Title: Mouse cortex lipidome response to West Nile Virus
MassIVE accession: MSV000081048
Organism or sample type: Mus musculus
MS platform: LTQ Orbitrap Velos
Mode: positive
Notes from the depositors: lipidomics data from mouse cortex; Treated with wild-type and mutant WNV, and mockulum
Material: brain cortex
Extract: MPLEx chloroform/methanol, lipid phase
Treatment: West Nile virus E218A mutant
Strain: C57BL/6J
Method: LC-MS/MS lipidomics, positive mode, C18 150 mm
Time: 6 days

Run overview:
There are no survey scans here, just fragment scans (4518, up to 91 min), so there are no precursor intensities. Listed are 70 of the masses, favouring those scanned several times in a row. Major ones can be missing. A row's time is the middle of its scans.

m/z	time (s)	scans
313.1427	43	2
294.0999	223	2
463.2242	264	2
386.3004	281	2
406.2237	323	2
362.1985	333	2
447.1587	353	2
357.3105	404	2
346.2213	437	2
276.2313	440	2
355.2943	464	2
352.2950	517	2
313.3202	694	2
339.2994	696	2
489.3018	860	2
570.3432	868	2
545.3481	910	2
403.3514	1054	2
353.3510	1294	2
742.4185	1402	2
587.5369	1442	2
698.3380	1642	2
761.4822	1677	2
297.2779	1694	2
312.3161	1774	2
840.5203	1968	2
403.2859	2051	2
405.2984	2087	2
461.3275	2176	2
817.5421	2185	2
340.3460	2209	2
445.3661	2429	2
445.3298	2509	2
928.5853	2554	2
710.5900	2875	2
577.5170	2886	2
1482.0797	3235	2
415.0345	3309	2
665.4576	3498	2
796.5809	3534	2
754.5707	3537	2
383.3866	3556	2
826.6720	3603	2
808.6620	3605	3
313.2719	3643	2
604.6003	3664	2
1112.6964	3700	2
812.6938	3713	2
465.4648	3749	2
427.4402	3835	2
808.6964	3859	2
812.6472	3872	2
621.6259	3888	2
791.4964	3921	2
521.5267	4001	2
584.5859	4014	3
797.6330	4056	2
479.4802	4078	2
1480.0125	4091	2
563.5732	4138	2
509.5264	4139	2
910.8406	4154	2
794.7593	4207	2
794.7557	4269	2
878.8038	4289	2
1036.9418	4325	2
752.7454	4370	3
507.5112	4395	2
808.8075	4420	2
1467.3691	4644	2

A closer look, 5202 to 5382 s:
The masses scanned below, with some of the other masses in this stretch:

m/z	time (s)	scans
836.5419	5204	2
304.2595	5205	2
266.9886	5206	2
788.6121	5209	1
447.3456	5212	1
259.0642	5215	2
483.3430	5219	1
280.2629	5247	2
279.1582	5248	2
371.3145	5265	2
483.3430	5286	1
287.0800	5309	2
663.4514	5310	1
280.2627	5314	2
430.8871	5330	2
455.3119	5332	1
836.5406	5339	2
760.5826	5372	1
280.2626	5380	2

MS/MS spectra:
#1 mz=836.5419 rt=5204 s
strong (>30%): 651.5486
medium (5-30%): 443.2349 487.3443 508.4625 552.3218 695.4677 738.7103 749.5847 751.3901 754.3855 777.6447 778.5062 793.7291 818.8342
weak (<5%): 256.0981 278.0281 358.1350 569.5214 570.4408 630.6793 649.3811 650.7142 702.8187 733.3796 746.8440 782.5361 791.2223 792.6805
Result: Tentatively the lipid PC 38:7;O2 (C46H78NO10P, [M+H]+). This scan alone may not settle the call.
Annotated peaks: 552.3218 C30H49O7P+•

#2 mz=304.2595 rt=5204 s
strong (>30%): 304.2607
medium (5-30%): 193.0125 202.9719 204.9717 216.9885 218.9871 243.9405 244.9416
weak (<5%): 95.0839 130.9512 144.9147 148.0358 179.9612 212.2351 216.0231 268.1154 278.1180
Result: Ion formula C18H35NNaO+; adduct and structure open. Another ion of the same compound would help confirm this.

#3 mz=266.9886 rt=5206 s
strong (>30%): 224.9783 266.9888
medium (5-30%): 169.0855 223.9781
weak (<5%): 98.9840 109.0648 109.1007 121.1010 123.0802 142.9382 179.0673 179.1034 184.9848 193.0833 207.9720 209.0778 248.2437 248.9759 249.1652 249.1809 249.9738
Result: Likely inorganic or metal-containing ion.

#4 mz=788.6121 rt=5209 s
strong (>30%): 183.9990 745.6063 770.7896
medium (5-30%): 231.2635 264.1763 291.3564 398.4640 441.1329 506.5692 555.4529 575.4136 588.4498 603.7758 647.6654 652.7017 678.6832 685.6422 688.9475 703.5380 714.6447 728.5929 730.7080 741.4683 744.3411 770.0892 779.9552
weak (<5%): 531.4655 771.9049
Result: Best ion formula, uncertain: C44H87NO8P+.

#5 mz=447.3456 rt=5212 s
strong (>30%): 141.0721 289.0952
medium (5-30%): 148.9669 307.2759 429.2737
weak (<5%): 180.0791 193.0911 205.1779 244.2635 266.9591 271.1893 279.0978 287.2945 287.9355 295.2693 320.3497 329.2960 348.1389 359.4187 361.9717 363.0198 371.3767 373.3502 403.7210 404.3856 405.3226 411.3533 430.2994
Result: Best ion formula, uncertain: C28H47O4+. This scan alone may not settle the call. Some main peaks are unassigned, so the spectrum may be mixed.

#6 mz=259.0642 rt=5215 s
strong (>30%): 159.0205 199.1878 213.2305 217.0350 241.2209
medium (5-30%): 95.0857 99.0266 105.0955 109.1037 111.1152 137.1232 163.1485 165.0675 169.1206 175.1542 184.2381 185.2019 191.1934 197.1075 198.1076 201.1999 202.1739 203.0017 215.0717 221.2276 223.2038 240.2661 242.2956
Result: Mass differences fit C4H8 to 203.0017. Low-mass fragments fit 95.0857 C7H11+.

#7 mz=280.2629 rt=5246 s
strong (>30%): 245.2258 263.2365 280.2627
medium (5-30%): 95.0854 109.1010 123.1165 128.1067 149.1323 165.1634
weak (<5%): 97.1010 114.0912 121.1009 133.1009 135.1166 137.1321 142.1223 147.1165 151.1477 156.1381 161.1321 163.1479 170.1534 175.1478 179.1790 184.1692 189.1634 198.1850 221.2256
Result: Ion formula C18H34NO+; adduct and structure open. Class: Fatty Acyls.
Annotated peaks: 280.2627 C18H34NO+ (precursor); 263.2365 C18H31O+ (loss of NH3); 245.2258 C18H29+ (loss of H2O + NH3); 221.2256 C16H29+ (loss of C2H5NO); 184.1692 C11H22NO+ (loss of C7H12); 179.1790 C13H23+ (loss of C5H11NO); 170.1534 C10H20NO+ (loss of C8H14); 165.1634 C12H21+ (loss of C6H13NO); 163.1479 C12H19+ (loss of C6H15NO); 156.1381 C9H18NO+ (loss of C9H16); 151.1477 C11H19+ (loss of C7H15NO); 149.1323 C11H17+ (loss of C7H17NO); 147.1165 C11H15+; 142.1223 C8H16NO+ (loss of C10H18); 137.1321 C10H17+ (loss of C8H17NO); 135.1166 C10H15+ (loss of C8H19NO); 133.1009 C10H13+; 128.1067 C7H14NO+ (loss of C11H20); 123.1165 C9H15+ (loss of C9H19NO); 121.1009 C9H13+ (loss of C9H21NO); 114.0912 C6H12NO+ (loss of C12H22); 109.1010 C8H13+ (loss of C10H21NO); 97.1010 C7H13+ (loss of C11H21NO); 95.0854 C7H11+ (loss of C11H23NO)

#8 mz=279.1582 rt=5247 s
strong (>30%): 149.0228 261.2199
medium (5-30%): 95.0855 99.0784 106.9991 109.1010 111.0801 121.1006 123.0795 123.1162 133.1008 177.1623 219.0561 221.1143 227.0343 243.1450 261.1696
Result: Ion C16H23O4+, likely [M+H]+ of C16H22O4; structure open. Class: Benzene and substituted derivatives.
Annotated peaks: 149.0228 C8H5O3+ (loss of C8H18O); 133.1008 C10H13+ (loss of C6H10O4); 123.1162 C9H15+ (loss of C7H8O4); 123.0795 C8H11O+ (loss of C8H12O3); 121.1006 C9H13+ (loss of C7H10O4); 111.0801 C7H11O+ (loss of C9H12O3); 109.1010 C8H13+ (loss of C8H10O4); 95.0855 C7H11+ (loss of C9H12O4)

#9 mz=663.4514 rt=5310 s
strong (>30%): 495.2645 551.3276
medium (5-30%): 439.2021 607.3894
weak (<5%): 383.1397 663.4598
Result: Putatively Tris(2,4-di-tert-butylphenyl)phosphate (C42H63O4P, [M+H]+): CC(C)(C)c1ccc(OP(=O)(Oc2ccc(C(C)(C)C)cc2C(C)(C)C)Oc2ccc(C(C)(C)C)cc2C(C)(C)C)c(C(C)(C)C)c1. (Organic phosphoric acids and derivatives).
Annotated peaks: 663.4598 C42H64O4P+ (precursor); 607.3894 C38H56O4P+ (loss of C4H8); 551.3276 C34H48O4P+ (loss of C8H16); 495.2645 C30H40O4P+ (loss of C12H24); 439.2021 C26H32O4P+; 383.1397 C22H24O4P+

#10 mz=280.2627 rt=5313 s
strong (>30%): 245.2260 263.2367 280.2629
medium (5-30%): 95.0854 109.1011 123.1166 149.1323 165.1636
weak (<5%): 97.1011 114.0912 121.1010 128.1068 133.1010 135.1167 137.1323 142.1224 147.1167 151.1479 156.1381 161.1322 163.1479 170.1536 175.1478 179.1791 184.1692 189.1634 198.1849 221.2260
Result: Ion formula C18H34NO+; adduct and structure open. Class: Fatty Acyls.
Annotated peaks: 280.2629 C18H34NO+ (precursor); 263.2367 C18H31O+ (loss of NH3); 245.2260 C18H29+ (loss of H2O + NH3); 221.2260 C16H29+ (loss of C2H5NO); 184.1692 C11H22NO+ (loss of C7H12); 179.1791 C13H23+ (loss of C5H11NO); 170.1536 C10H20NO+ (loss of C8H14); 165.1636 C12H21+ (loss of C6H13NO); 163.1479 C12H19+ (loss of C6H15NO); 156.1381 C9H18NO+ (loss of C9H16); 151.1479 C11H19+ (loss of C7H15NO); 149.1323 C11H17+ (loss of C7H17NO); 147.1167 C11H15+; 142.1224 C8H16NO+ (loss of C10H18); 137.1323 C10H17+ (loss of C8H17NO); 135.1167 C10H15+ (loss of C8H19NO); 133.1010 C10H13+; 128.1068 C7H14NO+ (loss of C11H20); 123.1166 C9H15+ (loss of C9H19NO); 121.1010 C9H13+ (loss of C9H21NO); 114.0912 C6H12NO+ (loss of C12H22); 109.1011 C8H13+ (loss of C10H21NO); 97.1011 C7H13+ (loss of C11H21NO); 95.0854 C7H11+ (loss of C11H23NO)

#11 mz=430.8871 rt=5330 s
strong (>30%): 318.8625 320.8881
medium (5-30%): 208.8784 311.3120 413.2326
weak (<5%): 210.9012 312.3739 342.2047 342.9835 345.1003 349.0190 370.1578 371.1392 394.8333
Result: Likely inorganic or metal-containing ion. This scan alone may not settle the call.

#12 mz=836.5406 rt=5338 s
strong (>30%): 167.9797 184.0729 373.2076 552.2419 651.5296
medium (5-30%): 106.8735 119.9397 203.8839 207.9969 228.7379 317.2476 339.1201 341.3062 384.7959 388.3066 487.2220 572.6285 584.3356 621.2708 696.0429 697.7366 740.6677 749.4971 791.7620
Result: PS 40:6, C46H78NO10P, [M+H]+; phosphatidylserine by its class-specific fragments. Only the total of carbons and double bonds is known.
Annotated peaks: 584.3356 C30H51NO8P+; 388.3066 C21H42NO5+; 341.3062 C24H39N+•; 339.1201 C13H24O8P+; 317.2476 C21H33O2+

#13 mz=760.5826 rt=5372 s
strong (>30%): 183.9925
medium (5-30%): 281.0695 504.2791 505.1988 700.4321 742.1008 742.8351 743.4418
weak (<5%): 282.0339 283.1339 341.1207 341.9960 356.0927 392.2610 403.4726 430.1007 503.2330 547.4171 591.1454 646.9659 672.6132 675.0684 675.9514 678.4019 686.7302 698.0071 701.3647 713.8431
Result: Ion formula C42H83NO8P+; adduct and structure open. Class: Glycerophospholipids.
Annotated peaks: 183.9925 C7H5O4P+•

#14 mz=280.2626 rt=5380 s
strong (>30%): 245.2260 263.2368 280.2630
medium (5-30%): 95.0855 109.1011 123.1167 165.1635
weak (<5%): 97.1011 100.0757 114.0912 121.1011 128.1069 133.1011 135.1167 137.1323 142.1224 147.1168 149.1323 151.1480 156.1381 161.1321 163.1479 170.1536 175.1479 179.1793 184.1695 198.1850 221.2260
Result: Ion formula C18H34NO+; adduct and structure open. Class: Fatty Acyls.
Annotated peaks: 280.2630 C18H34NO+ (precursor); 263.2368 C18H31O+ (loss of NH3); 245.2260 C18H29+ (loss of H2O + NH3); 221.2260 C16H29+ (loss of C2H5NO); 198.1850 C12H24NO+ (loss of C6H10); 184.1695 C11H22NO+ (loss of C7H12); 179.1793 C13H23+ (loss of C5H11NO); 170.1536 C10H20NO+ (loss of C8H14); 165.1635 C12H21+ (loss of C6H13NO); 163.1479 C12H19+ (loss of C6H15NO); 156.1381 C9H18NO+ (loss of C9H16); 151.1480 C11H19+ (loss of C7H15NO); 149.1323 C11H17+ (loss of C7H17NO); 147.1168 C11H15+; 142.1224 C8H16NO+ (loss of C10H18); 137.1323 C10H17+ (loss of C8H17NO); 135.1167 C10H15+ (loss of C8H19NO); 133.1011 C10H13+; 128.1069 C7H14NO+ (loss of C11H20); 123.1167 C9H15+ (loss of C9H19NO); 121.1011 C9H13+ (loss of C9H21NO); 114.0912 C6H12NO+ (loss of C12H22); 109.1011 C8H13+ (loss of C10H21NO); 97.1011 C7H13+ (loss of C11H21NO); 95.0855 C7H11+ (loss of C11H23NO)

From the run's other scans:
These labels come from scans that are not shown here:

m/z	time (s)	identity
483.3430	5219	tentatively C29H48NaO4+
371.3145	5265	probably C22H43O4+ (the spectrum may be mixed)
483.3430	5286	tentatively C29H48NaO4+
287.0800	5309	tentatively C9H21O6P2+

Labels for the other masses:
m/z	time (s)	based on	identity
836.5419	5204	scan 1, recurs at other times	tentatively PC 38:7;O2, C46H78NO10P [M+H]+ (perhaps background, or a peak's tail)
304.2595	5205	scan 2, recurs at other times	probably C18H35NNaO+ (perhaps background, or a peak's tail)
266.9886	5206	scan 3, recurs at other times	probably an inorganic or metal-containing ion (perhaps background, or a peak's tail)
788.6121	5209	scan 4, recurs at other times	tentatively C44H87NO8P+ (perhaps background, or a peak's tail)
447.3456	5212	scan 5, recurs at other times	tentatively C28H47O4+ (the spectrum may be mixed) (perhaps background, or a peak's tail)
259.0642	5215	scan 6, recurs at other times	unlabelled (perhaps background, or a peak's tail)
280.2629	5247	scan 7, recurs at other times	C18H34NO+ (perhaps background, or a peak's tail)
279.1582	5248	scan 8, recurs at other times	probably C16H22O4 [M+H]+ (perhaps background, or a peak's tail)
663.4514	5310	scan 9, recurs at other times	putatively Tris(2,4-di-tert-butylphenyl)phosphate, C42H63O4P [M+H]+, usually a lab contaminant (perhaps background, or a peak's tail)
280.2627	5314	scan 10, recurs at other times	C18H34NO+ (perhaps background, or a peak's tail)
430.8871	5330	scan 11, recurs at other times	probably an inorganic or metal-containing ion (perhaps background, or a peak's tail)
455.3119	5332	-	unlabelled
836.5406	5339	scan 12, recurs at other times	PS 40:6, C46H78NO10P [M+H]+ (perhaps background, or a peak's tail)
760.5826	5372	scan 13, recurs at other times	C42H83NO8P+ (perhaps background, or a peak's tail)
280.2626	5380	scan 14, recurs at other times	C18H34NO+ (perhaps background, or a peak's tail)